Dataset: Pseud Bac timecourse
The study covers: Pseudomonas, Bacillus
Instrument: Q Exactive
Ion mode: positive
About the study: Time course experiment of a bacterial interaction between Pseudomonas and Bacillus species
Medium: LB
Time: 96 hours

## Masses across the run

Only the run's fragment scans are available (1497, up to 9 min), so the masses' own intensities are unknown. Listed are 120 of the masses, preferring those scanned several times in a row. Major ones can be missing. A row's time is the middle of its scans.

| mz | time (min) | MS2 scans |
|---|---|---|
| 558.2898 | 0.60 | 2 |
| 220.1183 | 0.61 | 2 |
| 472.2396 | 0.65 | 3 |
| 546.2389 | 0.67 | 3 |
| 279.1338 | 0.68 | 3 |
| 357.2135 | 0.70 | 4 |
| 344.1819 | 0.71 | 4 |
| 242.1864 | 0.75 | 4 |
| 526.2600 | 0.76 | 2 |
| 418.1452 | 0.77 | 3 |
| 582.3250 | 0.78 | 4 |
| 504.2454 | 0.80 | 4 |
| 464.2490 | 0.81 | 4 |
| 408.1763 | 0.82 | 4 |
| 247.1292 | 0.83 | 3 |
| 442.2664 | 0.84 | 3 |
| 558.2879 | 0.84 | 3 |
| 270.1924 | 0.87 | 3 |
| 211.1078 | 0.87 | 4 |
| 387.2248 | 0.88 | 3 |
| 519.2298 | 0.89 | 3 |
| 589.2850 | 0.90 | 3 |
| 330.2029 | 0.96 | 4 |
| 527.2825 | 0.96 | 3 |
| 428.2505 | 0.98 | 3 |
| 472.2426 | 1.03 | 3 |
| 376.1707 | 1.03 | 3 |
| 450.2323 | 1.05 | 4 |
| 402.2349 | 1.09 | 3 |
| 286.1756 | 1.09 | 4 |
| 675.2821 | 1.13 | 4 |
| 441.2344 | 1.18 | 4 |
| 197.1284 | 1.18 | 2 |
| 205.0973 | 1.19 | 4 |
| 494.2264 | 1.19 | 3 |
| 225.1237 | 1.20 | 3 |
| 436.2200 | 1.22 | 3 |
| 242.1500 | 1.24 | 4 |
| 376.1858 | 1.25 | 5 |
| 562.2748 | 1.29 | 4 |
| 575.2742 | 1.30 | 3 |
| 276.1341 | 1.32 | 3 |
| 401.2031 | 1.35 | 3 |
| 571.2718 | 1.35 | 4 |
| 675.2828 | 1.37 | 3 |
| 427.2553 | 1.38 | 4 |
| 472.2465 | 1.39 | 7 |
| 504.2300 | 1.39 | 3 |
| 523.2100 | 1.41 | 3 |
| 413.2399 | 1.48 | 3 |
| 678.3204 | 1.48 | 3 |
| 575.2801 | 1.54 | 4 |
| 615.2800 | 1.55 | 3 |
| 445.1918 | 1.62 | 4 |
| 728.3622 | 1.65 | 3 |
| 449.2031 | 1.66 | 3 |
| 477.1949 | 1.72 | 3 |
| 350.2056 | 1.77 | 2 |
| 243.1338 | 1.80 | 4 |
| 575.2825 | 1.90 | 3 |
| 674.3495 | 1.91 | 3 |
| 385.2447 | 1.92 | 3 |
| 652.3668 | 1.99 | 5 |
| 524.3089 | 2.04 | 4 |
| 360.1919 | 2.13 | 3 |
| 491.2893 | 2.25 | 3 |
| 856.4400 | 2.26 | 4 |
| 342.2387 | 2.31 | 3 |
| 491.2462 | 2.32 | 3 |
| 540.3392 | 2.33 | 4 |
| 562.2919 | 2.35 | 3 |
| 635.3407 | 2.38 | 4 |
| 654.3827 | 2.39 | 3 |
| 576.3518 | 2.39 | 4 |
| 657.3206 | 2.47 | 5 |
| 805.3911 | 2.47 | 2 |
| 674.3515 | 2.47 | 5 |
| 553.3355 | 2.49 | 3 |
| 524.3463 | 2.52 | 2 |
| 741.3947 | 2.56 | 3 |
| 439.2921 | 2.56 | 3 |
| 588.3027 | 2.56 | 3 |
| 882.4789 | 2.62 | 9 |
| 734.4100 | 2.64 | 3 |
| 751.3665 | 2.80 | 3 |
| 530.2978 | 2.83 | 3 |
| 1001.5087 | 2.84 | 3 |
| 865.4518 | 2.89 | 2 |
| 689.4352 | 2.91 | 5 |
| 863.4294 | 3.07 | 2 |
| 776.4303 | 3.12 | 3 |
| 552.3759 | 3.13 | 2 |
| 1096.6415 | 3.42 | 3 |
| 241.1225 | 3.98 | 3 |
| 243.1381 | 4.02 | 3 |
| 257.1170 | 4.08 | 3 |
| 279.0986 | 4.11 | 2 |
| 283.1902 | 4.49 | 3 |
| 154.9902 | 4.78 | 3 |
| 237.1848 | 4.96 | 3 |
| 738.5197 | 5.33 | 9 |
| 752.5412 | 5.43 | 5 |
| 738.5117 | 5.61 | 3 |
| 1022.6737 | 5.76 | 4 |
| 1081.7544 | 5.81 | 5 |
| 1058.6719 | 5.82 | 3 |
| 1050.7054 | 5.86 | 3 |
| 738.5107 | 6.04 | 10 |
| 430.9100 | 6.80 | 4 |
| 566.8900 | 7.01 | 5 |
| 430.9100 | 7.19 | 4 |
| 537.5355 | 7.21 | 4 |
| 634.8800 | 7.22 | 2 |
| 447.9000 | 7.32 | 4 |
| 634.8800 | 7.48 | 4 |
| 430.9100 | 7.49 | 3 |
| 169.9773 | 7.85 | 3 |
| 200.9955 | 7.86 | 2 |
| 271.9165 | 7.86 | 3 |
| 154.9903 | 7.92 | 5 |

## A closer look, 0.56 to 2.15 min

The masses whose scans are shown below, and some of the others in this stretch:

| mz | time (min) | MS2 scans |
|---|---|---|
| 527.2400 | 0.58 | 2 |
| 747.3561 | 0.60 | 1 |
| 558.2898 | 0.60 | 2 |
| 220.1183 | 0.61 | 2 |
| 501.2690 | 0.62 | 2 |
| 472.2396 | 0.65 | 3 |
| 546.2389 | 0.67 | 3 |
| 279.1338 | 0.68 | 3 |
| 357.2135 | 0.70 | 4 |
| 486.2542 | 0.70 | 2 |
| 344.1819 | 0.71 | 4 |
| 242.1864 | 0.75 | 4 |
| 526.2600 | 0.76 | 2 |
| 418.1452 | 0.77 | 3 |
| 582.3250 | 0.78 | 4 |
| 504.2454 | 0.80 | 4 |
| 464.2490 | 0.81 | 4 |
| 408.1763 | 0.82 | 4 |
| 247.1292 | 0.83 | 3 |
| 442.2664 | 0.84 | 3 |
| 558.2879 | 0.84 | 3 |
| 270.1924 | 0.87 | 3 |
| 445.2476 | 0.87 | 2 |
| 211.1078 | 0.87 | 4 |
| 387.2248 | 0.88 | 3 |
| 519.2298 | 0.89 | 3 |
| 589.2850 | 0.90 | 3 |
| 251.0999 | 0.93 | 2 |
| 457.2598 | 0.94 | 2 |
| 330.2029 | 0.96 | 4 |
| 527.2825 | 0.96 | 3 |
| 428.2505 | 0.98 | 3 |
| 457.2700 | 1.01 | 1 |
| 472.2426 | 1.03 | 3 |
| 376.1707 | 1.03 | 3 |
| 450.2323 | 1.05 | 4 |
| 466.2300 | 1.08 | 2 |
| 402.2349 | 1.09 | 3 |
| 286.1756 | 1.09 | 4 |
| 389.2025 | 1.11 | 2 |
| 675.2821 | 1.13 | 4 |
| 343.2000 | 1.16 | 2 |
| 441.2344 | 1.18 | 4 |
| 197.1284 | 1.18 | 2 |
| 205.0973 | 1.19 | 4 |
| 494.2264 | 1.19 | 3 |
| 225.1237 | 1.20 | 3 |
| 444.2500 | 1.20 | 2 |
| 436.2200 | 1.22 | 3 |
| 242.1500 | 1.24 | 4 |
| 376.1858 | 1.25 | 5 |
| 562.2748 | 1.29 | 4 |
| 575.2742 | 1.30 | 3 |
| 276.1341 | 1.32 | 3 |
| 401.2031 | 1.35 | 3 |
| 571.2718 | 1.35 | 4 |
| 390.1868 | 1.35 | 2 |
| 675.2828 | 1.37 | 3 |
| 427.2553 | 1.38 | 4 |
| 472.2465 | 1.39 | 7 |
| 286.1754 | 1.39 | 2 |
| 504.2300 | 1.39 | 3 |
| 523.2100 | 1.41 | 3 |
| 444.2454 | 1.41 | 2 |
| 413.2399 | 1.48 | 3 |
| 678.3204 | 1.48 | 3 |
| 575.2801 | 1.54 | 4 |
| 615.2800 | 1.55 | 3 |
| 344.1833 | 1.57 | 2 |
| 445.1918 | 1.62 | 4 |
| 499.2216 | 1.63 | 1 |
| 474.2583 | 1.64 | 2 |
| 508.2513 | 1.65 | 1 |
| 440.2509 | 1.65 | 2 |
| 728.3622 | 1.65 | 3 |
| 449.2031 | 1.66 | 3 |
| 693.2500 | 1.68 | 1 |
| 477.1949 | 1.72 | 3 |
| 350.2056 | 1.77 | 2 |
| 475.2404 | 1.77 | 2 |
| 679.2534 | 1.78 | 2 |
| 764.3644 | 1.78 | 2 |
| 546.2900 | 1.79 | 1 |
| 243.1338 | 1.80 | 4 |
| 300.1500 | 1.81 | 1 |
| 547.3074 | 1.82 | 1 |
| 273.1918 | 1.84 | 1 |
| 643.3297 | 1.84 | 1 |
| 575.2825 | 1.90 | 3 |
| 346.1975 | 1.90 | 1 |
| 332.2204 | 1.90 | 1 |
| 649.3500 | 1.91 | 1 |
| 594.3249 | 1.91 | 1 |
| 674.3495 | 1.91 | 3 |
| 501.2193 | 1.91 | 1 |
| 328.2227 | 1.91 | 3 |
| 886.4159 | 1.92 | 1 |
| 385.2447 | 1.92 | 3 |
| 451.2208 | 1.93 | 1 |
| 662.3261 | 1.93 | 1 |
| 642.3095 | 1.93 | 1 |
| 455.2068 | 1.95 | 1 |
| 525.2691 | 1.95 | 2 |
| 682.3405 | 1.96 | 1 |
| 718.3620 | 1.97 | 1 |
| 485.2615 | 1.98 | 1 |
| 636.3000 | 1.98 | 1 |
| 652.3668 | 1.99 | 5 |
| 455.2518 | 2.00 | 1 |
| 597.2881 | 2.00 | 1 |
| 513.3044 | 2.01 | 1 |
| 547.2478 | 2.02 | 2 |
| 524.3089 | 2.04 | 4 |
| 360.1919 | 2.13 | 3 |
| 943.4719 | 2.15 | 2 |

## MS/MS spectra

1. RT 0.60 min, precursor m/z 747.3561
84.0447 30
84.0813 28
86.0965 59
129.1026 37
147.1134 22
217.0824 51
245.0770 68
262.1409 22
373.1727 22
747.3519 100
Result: By mass alone: 147.1134 C6H15N2O2+, 129.1026 C6H13N2O+, 86.0965 C5H12N+, 84.0813 C5H10N+, 84.0447 C4H6NO+. Possible markers: 86.0965 (leucine or isoleucine immonium), 84.0813 (lysine or pipecolate immonium), 84.0447 (glutamate or glutamine fragment).

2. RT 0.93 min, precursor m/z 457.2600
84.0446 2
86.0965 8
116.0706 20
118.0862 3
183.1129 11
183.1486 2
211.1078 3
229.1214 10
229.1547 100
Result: By mass alone: 116.0706 C5H10NO2+, 86.0965 C5H12N+.

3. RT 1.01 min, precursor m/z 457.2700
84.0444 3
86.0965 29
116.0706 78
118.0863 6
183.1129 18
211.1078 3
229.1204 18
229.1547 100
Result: By mass alone: 118.0863 C5H12NO2+, 116.0706 C5H10NO2+, 86.0965 C5H12N+. Possible markers: 86.0965 (leucine or isoleucine immonium).

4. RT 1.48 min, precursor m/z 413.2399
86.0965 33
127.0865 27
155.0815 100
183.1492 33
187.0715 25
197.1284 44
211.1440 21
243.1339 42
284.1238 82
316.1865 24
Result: C19H33N4O6+; most likely C19H32N4O6 as [M+H]+. No structure assigned. Confidence 0.76.
Peak formulas, by exact mass:
316.1865 = C14H26N3O5+ (C5H7NO lost)
284.1238 = C12H18N3O5+
243.1339 = C11H19N2O4+
211.1440 = C11H19N2O2+
197.1284 = C10H17N2O2+
187.0715 = C7H11N2O4+
183.1492 = C10H19N2O+
155.0815 = C7H11N2O2+
127.0865 = C6H11N2O+
86.0965 = C5H12N+

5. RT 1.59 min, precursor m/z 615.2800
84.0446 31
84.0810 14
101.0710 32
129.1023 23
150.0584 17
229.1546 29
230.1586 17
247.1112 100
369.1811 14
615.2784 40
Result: By mass alone: 129.1023 C6H13N2O+, 101.0710 C4H9N2O+, 84.0810 C5H10N+, 84.0446 C4H6NO+. Possible markers: 84.0446 (glutamate or glutamine fragment).

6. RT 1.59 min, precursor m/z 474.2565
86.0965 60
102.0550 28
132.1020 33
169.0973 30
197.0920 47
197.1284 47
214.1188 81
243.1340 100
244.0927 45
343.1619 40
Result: C20H36N5O8+; most likely C20H35N5O8 as [M+H]+. No structure assigned. Confidence 0.96.
Peak formulas, by exact mass:
343.1619 = C14H23N4O6+
244.0927 = C9H14N3O5+
243.1340 = C11H19N2O4+
214.1188 = C9H16N3O3+
197.1284 = C10H17N2O2+
197.0920 = C9H13N2O3+
169.0973 = C8H13N2O2+
132.1020 = C6H14NO2+
102.0550 = C4H8NO2+
86.0965 = C5H12N+
Possible structures for C20H35N5O8 [M+H]+ (probability):
10% CC(C)CC(NC(=O)C(CCC(=O)O)NC(=O)C(CC(N)=O)NC(=O)C(N)C(C)C)C(=O)O (in silico)
5% CCC(C)C(NC(=O)C(CCC(=O)O)NC(=O)C(CC(N)=O)NC(=O)C(N)C(C)C)C(=O)O (in silico)
85% none of these

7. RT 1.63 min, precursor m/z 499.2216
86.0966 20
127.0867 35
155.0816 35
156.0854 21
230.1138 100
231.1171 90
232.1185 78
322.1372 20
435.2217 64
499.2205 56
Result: Tentative composition C20H36N4NaO7S+. A better scan would help confirm this. Confidence 0.73.
Peak formulas, by exact mass:
499.2205 = C20H36N4NaO7S+ precursor
435.2217 = C19H32N4NaO6+ (CH4OS lost)
322.1372 = C13H21N3NaO5+
232.1185 = C10H18NO5+
230.1138 = C9H16N3O4+
155.0816 = C7H11N2O2+
127.0867 = C6H11N2O+
86.0966 = C5H12N+

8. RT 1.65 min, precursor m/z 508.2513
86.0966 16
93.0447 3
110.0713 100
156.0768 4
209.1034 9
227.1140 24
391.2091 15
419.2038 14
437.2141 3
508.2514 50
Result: C22H34N7O7+; most likely C22H33N7O7 as [M+H]+. No structure assigned. Confidence 0.96. Likely class: Polypeptides.
Peak formulas, by exact mass:
508.2514 = C22H34N7O7+ precursor
419.2038 = C19H27N6O5+ (C3H7NO2 lost)
391.2091 = C18H27N6O4+
227.1140 = C9H15N4O3+
209.1034 = C9H13N4O2+
156.0768 = C6H10N3O2+
110.0713 = C5H8N3+
86.0966 = C5H12N+
Possible structures for C22H33N7O7 [M+H]+ (probability):
21% CCC(C)C(NC(=O)CNC(=O)C1CCC(=O)N1)C(=O)NC(Cc1cnc[nH]1)C(=O)NC(C)C(=O)O (in silico)
79% none of these

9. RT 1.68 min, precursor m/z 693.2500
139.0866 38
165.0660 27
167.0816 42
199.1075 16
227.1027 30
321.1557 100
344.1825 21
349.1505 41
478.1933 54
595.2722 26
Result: Tentative composition C26H42N6O14P+. Confidence 0.55.
Peak formulas, by exact mass:
595.2722 = C26H39N6O10+ (H3PO4 lost)
167.0816 = C8H11N2O2+
165.0660 = C8H9N2O2+
Possible structures for C26H41N6O14P [M+H]+ (probability):
13% CC(NC(=O)C1CCC(=O)N1)C(=O)NC(COP(=O)(O)O)C(=O)N1CCCC1C(=O)NC(CCC(=O)O)C(=O)NC(C(=O)O)C(C)C (in silico)
87% none of these

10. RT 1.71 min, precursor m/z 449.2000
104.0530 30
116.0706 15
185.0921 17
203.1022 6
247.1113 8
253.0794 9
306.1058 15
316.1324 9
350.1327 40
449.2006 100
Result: C19H30N4NaO7+; most likely C19H30N4O7 as [M+Na]+. No structure assigned. Confidence 0.93. Likely class: Polypeptides.
Peak formulas, by exact mass:
449.2006 = C19H30N4NaO7+ precursor
350.1327 = C14H21N3NaO6+ (C5H9NO lost)
306.1058 = C12H17N3NaO5+
253.0794 = C9H14N2NaO5+
203.1022 = C8H15N2O4+
185.0921 = C8H13N2O3+
116.0706 = C5H10NO2+
Possible structures for C19H30N4O7 [M+Na]+ (probability):
15% CC(C)C(NC(=O)C1CCCN1C(=O)C(NC(=O)C1CCC(=O)N1)C(C)O)C(=O)O (in silico)
85% none of these

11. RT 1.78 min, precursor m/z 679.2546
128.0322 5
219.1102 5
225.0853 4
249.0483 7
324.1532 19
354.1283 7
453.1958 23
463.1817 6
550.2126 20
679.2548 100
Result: C27H40N6NaO13+; most likely C27H40N6O13 as [M+Na]+. No structure assigned. Confidence 0.96.
Peak formulas, by exact mass:
679.2548 = C27H40N6NaO13+ precursor
550.2126 = C22H33N5NaO10+
324.1532 = C13H23N3NaO5+
249.0483 = C9H10N2NaO5+
219.1102 = C10H16N2NaO2+
128.0322 = C3H7NNaO3+

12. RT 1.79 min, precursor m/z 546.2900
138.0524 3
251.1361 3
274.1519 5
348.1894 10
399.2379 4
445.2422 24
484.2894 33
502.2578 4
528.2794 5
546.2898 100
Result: C25H41N5NaO7+; most likely C25H41N5O7 as [M+Na]+. No structure assigned. Confidence 1.00. Likely class: Polypeptides.
Peak formulas, by exact mass:
546.2898 = C25H41N5NaO7+ precursor
528.2794 = C25H39N5NaO6+ (H2O lost)
484.2894 = C24H39N5NaO4+ (CH2O3 lost)
445.2422 = C21H34N4NaO5+
138.0524 = C5H9NNaO2+

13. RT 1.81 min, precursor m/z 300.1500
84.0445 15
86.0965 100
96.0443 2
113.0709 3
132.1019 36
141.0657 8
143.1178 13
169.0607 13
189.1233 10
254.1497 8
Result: By mass alone: 143.1178 C7H15N2O+, 141.0657 C6H9N2O2+, 86.0965 C5H12N+, 84.0445 C4H6NO+. Possible markers: 86.0965 (leucine or isoleucine immonium), 84.0445 (glutamate or glutamine fragment).

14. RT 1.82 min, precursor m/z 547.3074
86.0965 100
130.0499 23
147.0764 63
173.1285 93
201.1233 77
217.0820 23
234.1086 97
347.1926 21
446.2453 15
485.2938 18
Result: C23H43N6O9+; most likely C23H42N6O9 as [M+H]+. No structure assigned. Confidence 0.97.
Peak formulas, by exact mass:
347.1926 = C14H27N4O6+
234.1086 = C8H16N3O5+
217.0820 = C8H13N2O5+
201.1233 = C9H17N2O3+
173.1285 = C8H17N2O2+
147.0764 = C5H11N2O3+
130.0499 = C5H8NO3+
86.0965 = C5H12N+

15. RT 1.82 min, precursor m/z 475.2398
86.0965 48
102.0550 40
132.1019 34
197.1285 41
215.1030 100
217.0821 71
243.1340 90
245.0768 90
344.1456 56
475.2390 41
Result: C20H35N4O9+; most likely C20H34N4O9 as [M+H]+. No structure assigned. Confidence 0.96. Likely class: Polypeptides.
Peak formulas, by exact mass:
475.2390 = C20H35N4O9+ precursor
344.1456 = C14H22N3O7+
245.0768 = C9H13N2O6+
243.1340 = C11H19N2O4+
217.0821 = C8H13N2O5+
215.1030 = C9H15N2O4+
197.1285 = C10H17N2O2+
132.1019 = C6H14NO2+
102.0550 = C4H8NO2+
86.0965 = C5H12N+

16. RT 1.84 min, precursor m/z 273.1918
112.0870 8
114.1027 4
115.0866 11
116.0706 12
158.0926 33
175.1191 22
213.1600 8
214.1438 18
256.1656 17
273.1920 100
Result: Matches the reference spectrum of Arg-C6:0. Formula C12H24N4O3, ion [M+H]+, structure CCCCCC(=O)NC(CCCNC(=N)N)C(=O)O.
Peak formulas, by exact mass:
273.1920 = C12H25N4O3+ precursor
256.1656 = C12H22N3O3+ (NH3 lost)
214.1438 = C11H20NO3+ (piece *CCCC(NC(=O)CCCCC)C(=O)O)
213.1600 = C11H21N2O2+ (CH4N2O lost)
175.1191 = C6H15N4O2+ (piece *NC(CCCNC(=N)N)C(=O)O)
158.0926 = C6H12N3O2+ (piece *C(CCCNC(=N)N)C(=O)O)
116.0706 = C5H10NO2+
115.0866 = C5H11N2O+
114.1027 = C5H12N3+
112.0870 = C5H10N3+

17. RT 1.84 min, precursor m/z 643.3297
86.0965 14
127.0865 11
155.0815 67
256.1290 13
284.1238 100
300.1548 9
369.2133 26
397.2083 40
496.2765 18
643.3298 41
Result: C28H47N6O11+; most likely C28H46N6O11 as [M+H]+. No structure assigned. Confidence 0.99. Likely class: Polypeptides.
Peak formulas, by exact mass:
643.3298 = C28H47N6O11+ precursor
300.1548 = C13H22N3O5+
284.1238 = C12H18N3O5+
256.1290 = C11H18N3O4+
155.0815 = C7H11N2O2+
127.0865 = C6H11N2O+
86.0965 = C5H12N+

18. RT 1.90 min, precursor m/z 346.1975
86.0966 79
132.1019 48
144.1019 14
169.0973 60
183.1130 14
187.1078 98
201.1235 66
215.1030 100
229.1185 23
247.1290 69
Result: C15H28N3O6+; most likely C15H27N3O6 as [M+H]+. No structure assigned. Confidence 0.99. Likely class: Polypeptides.
Peak formulas, by exact mass:
247.1290 = C10H19N2O5+ (C5H9NO lost)
229.1185 = C10H17N2O4+
215.1030 = C9H15N2O4+
201.1235 = C9H17N2O3+
187.1078 = C8H15N2O3+
183.1130 = C9H15N2O2+
169.0973 = C8H13N2O2+
144.1019 = C7H14NO2+
132.1019 = C6H14NO2+
86.0966 = C5H12N+
Possible structures for C15H27N3O6 [M+H]+ (probability):
6% Val-Asp-Ile, CCC(C)C(NC(=O)C(CC(=O)O)NC(=O)C(N)C(C)C)C(=O)O
4% Asp-Val-Ile, CCC(C)C(NC(=O)C(NC(=O)C(N)CC(=O)O)C(C)C)C(=O)O
4% Leu-Asp-Val, CC(C)CC(N)C(=O)NC(CC(=O)O)C(=O)NC(C(=O)O)C(C)C
3% Val-Asp-Leu, CC(C)CC(NC(=O)C(CC(=O)O)NC(=O)C(N)C(C)C)C(=O)O
3% Asp-Val-Leu, CC(C)CC(NC(=O)C(NC(=O)C(N)CC(=O)O)C(C)C)C(=O)O
80% none of these

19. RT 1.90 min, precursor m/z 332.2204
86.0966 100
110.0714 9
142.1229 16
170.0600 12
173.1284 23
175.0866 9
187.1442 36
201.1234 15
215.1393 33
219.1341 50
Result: By mass alone: 142.1229 C8H16NO+, 110.0714 C5H8N3+, 86.0966 C5H12N+. Possible markers: 86.0966 (leucine or isoleucine immonium).

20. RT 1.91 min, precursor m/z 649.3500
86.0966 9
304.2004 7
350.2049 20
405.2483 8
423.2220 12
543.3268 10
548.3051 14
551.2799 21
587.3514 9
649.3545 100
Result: Tentative composition C29H50N6NaO9+. A better scan would help confirm this. Confidence 0.75.
Peak formulas, by exact mass:
649.3545 = C29H50N6NaO9+ precursor
587.3514 = C28H48N6NaO6+ (CH2O3 lost)
551.2799 = C23H40N6NaO8+ (C6H10O lost)
548.3051 = C25H43N5NaO7+
423.2220 = C18H32N4NaO6+
304.2004 = C15H27N3NaO2+
86.0966 = C5H12N+
Possible structures for C29H50N6O9 [M+Na]+ (probability):
12% CCC(C)C(NC(=O)C1CCCN1C(=O)C(N)C(C)C)C(=O)NC(C(=O)N1CCCC1C(=O)NC(C(=O)O)C(C)O)C(C)O
88% none of these

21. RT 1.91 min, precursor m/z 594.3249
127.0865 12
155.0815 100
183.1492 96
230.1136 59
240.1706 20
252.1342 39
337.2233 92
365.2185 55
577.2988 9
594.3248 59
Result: Tentatively CCC(C)C(NC(=O)C1CCCN1C(=O)CNC(=O)C1CCCN1)C(=O)N1CCCC1C(=O)NC(CC(N)=O)C(=O)O or a related isomer (C27H43N7O8, [M+H]+). Confidence 0.70.
Peak formulas, by exact mass:
594.3248 = C27H44N7O8+ precursor
577.2988 = C27H41N6O8+ (NH3 lost)
252.1342 = C12H18N3O3+
240.1706 = C12H22N3O2+
230.1136 = C9H16N3O4+
183.1492 = C10H19N2O+
155.0815 = C7H11N2O2+
127.0865 = C6H11N2O+

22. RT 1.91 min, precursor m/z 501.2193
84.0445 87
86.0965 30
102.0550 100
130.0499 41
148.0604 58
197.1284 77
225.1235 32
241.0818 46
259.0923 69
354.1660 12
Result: C21H33N4O10+; most likely C21H32N4O10 as [M+H]+. No structure assigned. Confidence 0.88.
Peak formulas, by exact mass:
354.1660 = C16H24N3O6+
259.0923 = C10H15N2O6+
241.0818 = C10H13N2O5+
225.1235 = C11H17N2O3+
197.1284 = C10H17N2O2+
148.0604 = C5H10NO4+
130.0499 = C5H8NO3+
102.0550 = C4H8NO2+
86.0965 = C5H12N+
84.0445 = C4H6NO+
Possible structures for C21H32N4O10 [M+H]+ (probability):
13% CC(C)CC(NC(=O)C1CCC(=O)N1)C(=O)NC(CCC(=O)O)C(=O)NC(CCC(=O)O)C(=O)O (in silico)
5% CCC(C)C(NC(=O)C1CCC(=O)N1)C(=O)NC(CCC(=O)O)C(=O)NC(CCC(=O)O)C(=O)O (in silico)
82% none of these

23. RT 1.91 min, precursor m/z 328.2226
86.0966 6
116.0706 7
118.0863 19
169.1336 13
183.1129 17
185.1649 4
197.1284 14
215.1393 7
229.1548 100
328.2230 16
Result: C16H30N3O4+; most likely C16H29N3O4 as [M+H]+. No structure assigned. Confidence 0.99.
Peak formulas, by exact mass:
328.2230 = C16H30N3O4+ precursor
229.1548 = C11H21N2O3+ (C5H9NO lost)
215.1393 = C10H19N2O3+
197.1284 = C10H17N2O2+
185.1649 = C10H21N2O+
183.1129 = C9H15N2O2+
169.1336 = C9H17N2O+
118.0863 = C5H12NO2+
116.0706 = C5H10NO2+
86.0966 = C5H12N+
Possible structures for C16H29N3O4 [M+H]+ (probability):
29% CCC(C)C(NC(=O)C1CCCN1C(=O)C(N)C(C)C)C(=O)O
26% Diprotin B, CC(C)CC(NC(=O)C1CCCN1C(=O)C(N)C(C)C)C(=O)O
5% Ile-Pro-Val, CCC(C)C(N)C(=O)N1CCCC1C(=O)NC(C(=O)O)C(C)C
40% none of these

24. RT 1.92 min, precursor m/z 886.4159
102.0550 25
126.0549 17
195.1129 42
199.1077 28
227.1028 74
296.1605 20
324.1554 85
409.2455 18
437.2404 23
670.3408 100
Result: By mass alone: 126.0549 C6H8NO2+, 102.0550 C4H8NO2+.

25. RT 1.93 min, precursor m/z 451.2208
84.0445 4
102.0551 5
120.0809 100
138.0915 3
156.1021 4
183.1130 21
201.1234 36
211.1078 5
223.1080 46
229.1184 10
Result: The ion is C21H31N4O7+. Confidence 1.00. Likely class: Polypeptides.
Peak formulas, by exact mass:
229.1184 = C10H17N2O4+
223.1080 = C11H15N2O3+
211.1078 = C10H15N2O3+
201.1234 = C9H17N2O3+
183.1130 = C9H15N2O2+
156.1021 = C8H14NO2+
120.0809 = C8H10N+
102.0551 = C4H8NO2+

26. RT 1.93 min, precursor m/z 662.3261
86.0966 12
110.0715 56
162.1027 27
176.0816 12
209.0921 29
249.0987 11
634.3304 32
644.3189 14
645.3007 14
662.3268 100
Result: C29H44N9O9+; most likely C29H43N9O9 as [M+H]+. No structure assigned. Confidence 0.81.
Peak formulas, by exact mass:
662.3268 = C29H44N9O9+ precursor
645.3007 = C29H41N8O9+ (NH3 lost)
634.3304 = C28H44N9O8+ (CO lost)
249.0987 = C11H13N4O3+
209.0921 = C10H13N2O3+
176.0816 = C9H10N3O+
162.1027 = C9H12N3+
110.0715 = C5H8N3+
86.0966 = C5H12N+

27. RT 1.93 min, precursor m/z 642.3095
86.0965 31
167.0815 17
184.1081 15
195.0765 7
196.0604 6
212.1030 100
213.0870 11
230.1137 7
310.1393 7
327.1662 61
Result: The ion is C27H44N7O11+. Confidence 0.99. Likely class: Polypeptides.
Peak formulas, by exact mass:
310.1393 = C14H20N3O5+
230.1137 = C9H16N3O4+
213.0870 = C9H13N2O4+
212.1030 = C9H14N3O3+
196.0604 = C9H10NO4+
195.0765 = C9H11N2O3+
184.1081 = C8H14N3O2+
167.0815 = C8H11N2O2+
86.0965 = C5H12N+

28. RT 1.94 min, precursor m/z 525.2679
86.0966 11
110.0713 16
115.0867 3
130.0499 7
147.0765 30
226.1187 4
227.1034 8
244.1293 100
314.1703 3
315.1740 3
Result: The ion is C23H37N6O8+. Confidence 0.93. Likely class: Polypeptides.
Peak formulas, by exact mass:
244.1293 = C10H18N3O4+
147.0765 = C5H11N2O3+
130.0499 = C5H8NO3+
110.0713 = C5H8N3+
86.0966 = C5H12N+

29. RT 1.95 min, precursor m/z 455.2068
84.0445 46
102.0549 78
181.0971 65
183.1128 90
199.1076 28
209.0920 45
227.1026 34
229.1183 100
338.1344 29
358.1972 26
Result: By mass alone: 102.0549 C4H8NO2+, 84.0445 C4H6NO+. Possible markers: 84.0445 (glutamate or glutamine fragment).

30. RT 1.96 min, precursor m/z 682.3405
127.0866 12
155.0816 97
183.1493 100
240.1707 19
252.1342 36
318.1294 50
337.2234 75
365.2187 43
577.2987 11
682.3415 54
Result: C30H48N7O11+; most likely C30H47N7O11 as [M+H]+. No structure assigned. Confidence 0.98.
Peak formulas, by exact mass:
682.3415 = C30H48N7O11+ precursor
577.2987 = C27H41N6O8+
318.1294 = C12H20N3O7+
252.1342 = C12H18N3O3+
240.1707 = C12H22N3O2+
183.1493 = C10H19N2O+
155.0816 = C7H11N2O2+
127.0866 = C6H11N2O+

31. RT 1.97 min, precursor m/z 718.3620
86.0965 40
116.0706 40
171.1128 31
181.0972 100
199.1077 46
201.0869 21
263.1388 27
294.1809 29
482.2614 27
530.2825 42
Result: C30H52N7O13+; most likely C30H51N7O13 as [M+H]+. No structure assigned. Confidence 0.80.
Peak formulas, by exact mass:
294.1809 = C15H24N3O3+
263.1388 = C14H19N2O3+
201.0869 = C8H13N2O4+
199.1077 = C9H15N2O3+
181.0972 = C9H13N2O2+
171.1128 = C8H15N2O2+
116.0706 = C5H10NO2+
86.0965 = C5H12N+

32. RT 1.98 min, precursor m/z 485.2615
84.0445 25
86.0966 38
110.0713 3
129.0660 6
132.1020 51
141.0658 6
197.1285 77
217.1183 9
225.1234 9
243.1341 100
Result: Tentative composition C22H37N4O8+. Confidence 0.90. Likely class: Carboxylic acids and derivatives.
Peak formulas, by exact mass:
243.1341 = C11H19N2O4+
225.1234 = C11H17N2O3+
217.1183 = C9H17N2O4+
197.1285 = C10H17N2O2+
141.0658 = C6H9N2O2+
132.1020 = C6H14NO2+
129.0660 = C5H9N2O2+
86.0966 = C5H12N+
84.0445 = C4H6NO+

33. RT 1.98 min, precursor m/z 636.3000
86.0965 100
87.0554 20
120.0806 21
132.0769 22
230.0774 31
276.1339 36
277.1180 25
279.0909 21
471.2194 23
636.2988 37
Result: C28H42N7O10+; most likely C28H41N7O10 as [M+H]+. No structure assigned. Confidence 0.97. Likely class: Carboxylic acids and derivatives.
Peak formulas, by exact mass:
636.2988 = C28H42N7O10+ precursor
471.2194 = C19H31N6O8+
279.0909 = C20H11N2+
277.1180 = C14H17N2O4+
276.1339 = C14H18N3O3+
230.0774 = C8H12N3O5+
132.0769 = C4H10N3O2+
120.0806 = C8H10N+
87.0554 = C3H7N2O+
86.0965 = C5H12N+
Possible structures for C28H41N7O10 [M+H]+ (probability):
13% CCC(C)C(N)C(=O)NC(CC(N)=O)C(=O)NC(CC(=O)O)C(=O)NC(CCC(N)=O)C(=O)NC(Cc1ccccc1)C(=O)O (in silico)
87% none of these

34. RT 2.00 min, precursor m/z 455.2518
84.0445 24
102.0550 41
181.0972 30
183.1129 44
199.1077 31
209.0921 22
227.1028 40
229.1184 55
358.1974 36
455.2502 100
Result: By mass alone: 102.0550 C4H8NO2+, 84.0445 C4H6NO+. Possible markers: 84.0445 (glutamate or glutamine fragment).

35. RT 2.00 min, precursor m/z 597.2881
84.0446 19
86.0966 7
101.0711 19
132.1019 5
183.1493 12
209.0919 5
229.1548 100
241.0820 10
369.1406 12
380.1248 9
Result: C26H41N6O10+; most likely C26H40N6O10 as [M+H]+. No structure assigned. Confidence 0.96.
Peak formulas, by exact mass:
369.1406 = C15H21N4O7+
241.0820 = C10H13N2O5+
229.1548 = C11H21N2O3+
209.0919 = C10H13N2O3+
183.1493 = C10H19N2O+
132.1019 = C6H14NO2+
101.0711 = C4H9N2O+
86.0966 = C5H12N+
84.0446 = C4H6NO+
Possible structures for C26H40N6O10 [M+H]+ (probability):
11% CCC(C)C(NC(=O)C1CCCN1C(=O)C(CCC(N)=O)NC(=O)C(CCC(=O)O)NC(=O)C1CCC(=O)N1)C(=O)O (in silico)
3% CC(C)CC(NC(=O)C1CCCN1C(=O)C(CCC(N)=O)NC(=O)C(CCC(=O)O)NC(=O)C1CCC(=O)N1)C(=O)O (in silico)
86% none of these

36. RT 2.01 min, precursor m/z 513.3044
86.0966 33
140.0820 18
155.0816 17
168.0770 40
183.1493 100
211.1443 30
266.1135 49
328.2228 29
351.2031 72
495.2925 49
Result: Tentative composition C23H41N6O7+. This ion alone may not settle the call. Confidence 0.51.
Peak formulas, by exact mass:
495.2925 = C23H39N6O6+ (H2O lost)
351.2031 = C17H27N4O4+
328.2228 = C16H30N3O4+
266.1135 = C12H16N3O4+
211.1443 = C11H19N2O2+
183.1493 = C10H19N2O+
168.0770 = C7H10N3O2+
155.0816 = C7H11N2O2+
140.0820 = C6H10N3O+
86.0966 = C5H12N+

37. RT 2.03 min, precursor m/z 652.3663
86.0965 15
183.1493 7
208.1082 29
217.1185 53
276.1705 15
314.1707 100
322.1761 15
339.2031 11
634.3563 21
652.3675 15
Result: C30H50N7O9+; most likely C30H49N7O9 as [M+H]+. No structure assigned. Confidence 0.98. Likely class: Polypeptides.
Peak formulas, by exact mass:
652.3675 = C30H50N7O9+ precursor
634.3563 = C30H48N7O8+ (H2O lost)
339.2031 = C16H27N4O4+
322.1761 = C16H24N3O4+
314.1707 = C14H24N3O5+
276.1705 = C15H22N3O2+
217.1185 = C9H17N2O4+
208.1082 = C10H14N3O2+
183.1493 = C10H19N2O+
86.0965 = C5H12N+
Possible structures for C30H49N7O9 [M+H]+ (probability):
16% CC(C)CC(NC(=O)C1CCCN1C(=O)C(N)CCC(N)=O)C(=O)N1CCCC1C(=O)N1CCCC1C(=O)NC(C(=O)O)C(C)O (in silico)
84% none of these

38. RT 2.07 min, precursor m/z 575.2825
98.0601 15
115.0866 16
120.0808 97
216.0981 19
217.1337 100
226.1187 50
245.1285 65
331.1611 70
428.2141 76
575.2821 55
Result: Likely NC(=O)CCC(NC(=O)C1CCCN1C(=O)C1CCCN1C(=O)C(N)Cc1ccccc1)C(=O)NC(CO)C(=O)O or a close isomer (C27H38N6O8, [M+H]+). Confidence 0.79. Likely class: Polypeptides.
Peak formulas, by exact mass:
575.2821 = C27H39N6O8+ precursor
428.2141 = C18H30N5O7+
331.1611 = C13H23N4O6+
245.1285 = C14H17N2O2+
226.1187 = C10H16N3O3+
217.1337 = C13H17N2O+
216.0981 = C8H14N3O4+
120.0808 = C8H10N+
115.0866 = C5H11N2O+
98.0601 = C5H8NO+

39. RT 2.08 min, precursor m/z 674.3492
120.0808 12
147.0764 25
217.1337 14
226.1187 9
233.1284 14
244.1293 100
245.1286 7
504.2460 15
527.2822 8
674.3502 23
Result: Comes out with scan 37, and together they fit one molecule, C30H49N7O9, as [M+H]+ there and [M+Na]+ here. From this scan alone: Tentatively CC(N)C(=O)NC(C(=O)N1CCCC1C(=O)NC(Cc1ccc(O)cc1)C(=O)N1CCCC1C(=O)NC(CCC(N)=O)C(=O)O)C(C)C or a related isomer (C32H47N7O9, [M+H]+). Confidence 0.50.
Peak formulas, by exact mass:
674.3502 = C32H48N7O9+ precursor
527.2822 = C23H39N6O8+
504.2460 = C24H34N5O7+
245.1286 = C14H17N2O2+
244.1293 = C10H18N3O4+
233.1284 = C13H17N2O2+
226.1187 = C10H16N3O3+
217.1337 = C13H17N2O+
147.0764 = C5H11N2O3+
120.0808 = C8H10N+

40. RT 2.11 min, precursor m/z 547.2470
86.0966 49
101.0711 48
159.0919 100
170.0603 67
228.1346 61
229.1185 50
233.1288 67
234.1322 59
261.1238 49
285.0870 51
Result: C23H36N6NaO8+; most likely C23H36N6O8 as [M+Na]+. No structure assigned. A better scan would help confirm this. Confidence 0.77.
Peak formulas, by exact mass:
261.1238 = C14H17N2O3+
234.1322 = C9H17N5NaO+
233.1288 = C13H17N2O2+
229.1185 = C10H17N2O4+
228.1346 = C10H18N3O3+
170.0603 = C11H8NO+
159.0919 = C10H11N2+
101.0711 = C4H9N2O+
86.0966 = C5H12N+

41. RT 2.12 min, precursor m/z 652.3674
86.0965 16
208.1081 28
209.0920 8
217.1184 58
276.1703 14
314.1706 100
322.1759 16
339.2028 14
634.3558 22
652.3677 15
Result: C30H50N7O9+; most likely C30H49N7O9 as [M+H]+. No structure assigned. Confidence 0.98. Likely class: Polypeptides.
Peak formulas, by exact mass:
652.3677 = C30H50N7O9+ precursor
634.3558 = C30H48N7O8+ (H2O lost)
322.1759 = C16H24N3O4+
314.1706 = C14H24N3O5+
276.1703 = C15H22N3O2+
217.1184 = C9H17N2O4+
209.0920 = C10H13N2O3+
208.1081 = C10H14N3O2+
86.0965 = C5H12N+
Possible structures for C30H49N7O9 [M+H]+ (probability):
16% CC(C)CC(NC(=O)C1CCCN1C(=O)C(N)CCC(N)=O)C(=O)N1CCCC1C(=O)N1CCCC1C(=O)NC(C(=O)O)C(C)O (in silico)
84% none of these

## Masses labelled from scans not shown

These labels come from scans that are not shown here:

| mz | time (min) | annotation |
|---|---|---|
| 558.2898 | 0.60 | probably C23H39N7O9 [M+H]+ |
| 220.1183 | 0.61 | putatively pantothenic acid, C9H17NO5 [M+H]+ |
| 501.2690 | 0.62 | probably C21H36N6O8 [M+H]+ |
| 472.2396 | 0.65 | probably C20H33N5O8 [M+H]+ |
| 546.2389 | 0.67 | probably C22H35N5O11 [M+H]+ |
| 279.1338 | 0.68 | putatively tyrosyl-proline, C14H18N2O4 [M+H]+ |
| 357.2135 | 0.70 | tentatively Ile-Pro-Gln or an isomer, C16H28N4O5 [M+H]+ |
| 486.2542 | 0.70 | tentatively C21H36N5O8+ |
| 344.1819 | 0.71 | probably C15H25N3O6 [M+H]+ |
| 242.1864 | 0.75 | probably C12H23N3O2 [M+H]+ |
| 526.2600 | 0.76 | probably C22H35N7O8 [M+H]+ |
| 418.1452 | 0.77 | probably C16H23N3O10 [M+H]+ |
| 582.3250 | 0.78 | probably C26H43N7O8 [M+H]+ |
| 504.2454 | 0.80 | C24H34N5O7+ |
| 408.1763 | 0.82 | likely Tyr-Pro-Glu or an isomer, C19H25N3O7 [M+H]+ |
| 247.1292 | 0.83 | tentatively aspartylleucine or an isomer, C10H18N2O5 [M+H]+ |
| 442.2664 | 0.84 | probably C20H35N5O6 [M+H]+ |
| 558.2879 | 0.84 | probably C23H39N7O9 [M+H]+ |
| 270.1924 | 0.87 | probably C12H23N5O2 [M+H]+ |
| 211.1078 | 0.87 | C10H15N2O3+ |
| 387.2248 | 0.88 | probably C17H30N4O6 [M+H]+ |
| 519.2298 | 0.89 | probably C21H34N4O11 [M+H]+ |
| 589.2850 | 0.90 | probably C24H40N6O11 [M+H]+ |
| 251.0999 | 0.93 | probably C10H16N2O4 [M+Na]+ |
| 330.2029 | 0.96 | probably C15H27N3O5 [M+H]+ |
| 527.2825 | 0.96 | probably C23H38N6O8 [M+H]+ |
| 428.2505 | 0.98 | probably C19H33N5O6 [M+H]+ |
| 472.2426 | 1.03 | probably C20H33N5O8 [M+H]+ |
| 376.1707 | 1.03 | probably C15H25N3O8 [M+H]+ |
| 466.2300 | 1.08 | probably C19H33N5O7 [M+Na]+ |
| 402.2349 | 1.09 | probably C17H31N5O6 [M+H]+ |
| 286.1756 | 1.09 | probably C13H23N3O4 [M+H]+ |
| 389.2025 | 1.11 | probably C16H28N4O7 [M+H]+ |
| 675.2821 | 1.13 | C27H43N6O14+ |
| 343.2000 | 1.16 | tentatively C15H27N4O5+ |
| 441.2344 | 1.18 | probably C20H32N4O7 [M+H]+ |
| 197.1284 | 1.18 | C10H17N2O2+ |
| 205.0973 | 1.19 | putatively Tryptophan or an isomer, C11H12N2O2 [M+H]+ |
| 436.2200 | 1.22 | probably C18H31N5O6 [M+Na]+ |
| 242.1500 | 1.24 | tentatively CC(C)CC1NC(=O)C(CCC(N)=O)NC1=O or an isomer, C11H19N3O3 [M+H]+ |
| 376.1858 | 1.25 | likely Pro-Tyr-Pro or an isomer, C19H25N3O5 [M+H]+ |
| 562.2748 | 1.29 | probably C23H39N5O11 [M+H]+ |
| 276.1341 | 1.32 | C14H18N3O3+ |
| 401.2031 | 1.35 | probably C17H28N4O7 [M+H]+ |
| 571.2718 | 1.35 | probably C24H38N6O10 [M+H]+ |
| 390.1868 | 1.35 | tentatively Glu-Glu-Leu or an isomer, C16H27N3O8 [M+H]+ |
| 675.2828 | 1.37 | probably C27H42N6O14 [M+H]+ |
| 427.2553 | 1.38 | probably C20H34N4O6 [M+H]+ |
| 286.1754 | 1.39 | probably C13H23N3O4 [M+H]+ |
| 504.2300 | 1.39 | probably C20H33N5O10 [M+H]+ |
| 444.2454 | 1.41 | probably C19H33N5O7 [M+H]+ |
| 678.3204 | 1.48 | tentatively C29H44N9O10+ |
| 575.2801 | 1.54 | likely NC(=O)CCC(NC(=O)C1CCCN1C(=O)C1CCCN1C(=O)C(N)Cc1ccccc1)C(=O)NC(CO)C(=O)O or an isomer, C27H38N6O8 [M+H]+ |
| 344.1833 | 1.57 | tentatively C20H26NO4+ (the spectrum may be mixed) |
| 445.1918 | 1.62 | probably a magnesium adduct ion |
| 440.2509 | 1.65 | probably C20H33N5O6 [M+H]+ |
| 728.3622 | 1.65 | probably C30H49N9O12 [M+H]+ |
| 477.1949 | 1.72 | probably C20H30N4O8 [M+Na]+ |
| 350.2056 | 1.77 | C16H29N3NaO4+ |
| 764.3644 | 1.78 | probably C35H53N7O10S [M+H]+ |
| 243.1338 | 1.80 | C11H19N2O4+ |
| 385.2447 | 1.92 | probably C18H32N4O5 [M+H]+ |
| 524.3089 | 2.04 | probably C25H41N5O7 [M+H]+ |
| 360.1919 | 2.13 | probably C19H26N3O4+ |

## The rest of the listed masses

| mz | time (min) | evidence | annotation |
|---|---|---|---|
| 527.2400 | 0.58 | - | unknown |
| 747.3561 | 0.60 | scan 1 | unknown |
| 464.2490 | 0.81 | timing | probably [M+Na]+ of the molecule that gives 442.2664 (C20H35N5O6) |
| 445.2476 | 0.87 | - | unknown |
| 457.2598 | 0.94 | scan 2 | unknown |
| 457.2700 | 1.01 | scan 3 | unknown |
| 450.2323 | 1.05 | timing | probably [M+Na]+ of the molecule that gives 428.2505 (C19H33N5O6) |
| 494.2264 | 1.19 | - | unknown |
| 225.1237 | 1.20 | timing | probably [M+H-NH3]+ of the molecule that gives 242.1500 (tentatively CC(C)CC1NC(=O)C(CCC(N)=O)NC1=O or an isomer) |
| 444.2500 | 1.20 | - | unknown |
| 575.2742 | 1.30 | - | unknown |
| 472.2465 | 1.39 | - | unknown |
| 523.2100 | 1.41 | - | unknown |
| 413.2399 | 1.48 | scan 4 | probably C19H32N4O6 [M+H]+ |
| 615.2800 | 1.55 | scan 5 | unknown |
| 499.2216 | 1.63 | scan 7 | tentatively C20H36N4NaO7S+ |
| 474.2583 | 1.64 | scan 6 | probably C20H35N5O8 [M+H]+ |
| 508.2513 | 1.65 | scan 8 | probably C22H33N7O7 [M+H]+ |
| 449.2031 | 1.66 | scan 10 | probably C19H30N4O7 [M+Na]+ |
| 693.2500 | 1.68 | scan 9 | tentatively C26H42N6O14P+ |
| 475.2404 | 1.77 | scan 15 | probably C20H34N4O9 [M+H]+ |
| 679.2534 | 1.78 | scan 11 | probably C27H40N6O13 [M+Na]+ |
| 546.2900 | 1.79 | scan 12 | probably C25H41N5O7 [M+Na]+ |
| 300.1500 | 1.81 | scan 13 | unknown |
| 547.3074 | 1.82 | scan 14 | probably C23H42N6O9 [M+H]+ |
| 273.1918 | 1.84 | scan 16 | putatively Arg-C6:0, C12H24N4O3 [M+H]+ |
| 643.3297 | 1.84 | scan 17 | probably C28H46N6O11 [M+H]+ |
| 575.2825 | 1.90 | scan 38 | likely NC(=O)CCC(NC(=O)C1CCCN1C(=O)C1CCCN1C(=O)C(N)Cc1ccccc1)C(=O)NC(CO)C(=O)O or an isomer, C27H38N6O8 [M+H]+ |
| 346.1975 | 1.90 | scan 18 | probably C15H27N3O6 [M+H]+ |
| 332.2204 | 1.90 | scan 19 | unknown |
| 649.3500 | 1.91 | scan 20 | tentatively C29H50N6NaO9+ |
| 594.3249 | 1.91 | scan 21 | tentatively CCC(C)C(NC(=O)C1CCCN1C(=O)CNC(=O)C1CCCN1)C(=O)N1CCCC1C(=O)NC(CC(N)=O)C(=O)O or an isomer, C27H43N7O8 [M+H]+ |
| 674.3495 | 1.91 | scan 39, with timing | tentatively CC(N)C(=O)NC(C(=O)N1CCCC1C(=O)NC(Cc1ccc(O)cc1)C(=O)N1CCCC1C(=O)NC(CCC(N)=O)C(=O)O)C(C)C or an isomer, C32H47N7O9 [M+H]+, though it may just be [M+Na]+ of the molecule that gives 652.3668 (C30H49N7O9) |
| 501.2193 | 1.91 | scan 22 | probably C21H32N4O10 [M+H]+ |
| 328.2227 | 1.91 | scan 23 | probably C16H29N3O4 [M+H]+ |
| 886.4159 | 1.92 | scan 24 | unknown |
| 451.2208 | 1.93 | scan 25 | C21H31N4O7+ |
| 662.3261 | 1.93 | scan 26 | probably C29H43N9O9 [M+H]+ |
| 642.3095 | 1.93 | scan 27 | C27H44N7O11+ |
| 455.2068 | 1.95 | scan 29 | unknown |
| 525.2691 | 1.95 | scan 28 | C23H37N6O8+ |
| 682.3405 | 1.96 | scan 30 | probably C30H47N7O11 [M+H]+ |
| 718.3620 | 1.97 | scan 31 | probably C30H51N7O13 [M+H]+ |
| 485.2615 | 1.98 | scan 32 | tentatively C22H37N4O8+ |
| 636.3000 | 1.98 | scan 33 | probably C28H41N7O10 [M+H]+ |
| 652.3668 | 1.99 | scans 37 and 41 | probably C30H49N7O9 [M+H]+ |
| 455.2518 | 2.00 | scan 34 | unknown |
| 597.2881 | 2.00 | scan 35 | probably C26H40N6O10 [M+H]+ |
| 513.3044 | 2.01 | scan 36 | tentatively C23H41N6O7+ |
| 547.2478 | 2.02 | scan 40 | probably C23H36N6O8 [M+Na]+ |
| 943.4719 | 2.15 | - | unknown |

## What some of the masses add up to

- At 0.84 min, 2 masses probably come from one molecule, C20H35N5O6: 442.2664 [M+H]+ and 464.2490 [M+Na]+.
- At 0.98 min, 2 masses probably come from one molecule, C19H33N5O6: 428.2505 [M+H]+ and 450.2323 [M+Na]+.
- At 1.24 min, 2 masses probably come from one molecule, tentatively CC(C)CC1NC(=O)C(CCC(N)=O)NC1=O or an isomer (C11H19N3O3): 242.1500 [M+H]+ and 225.1237 [M+H-NH3]+.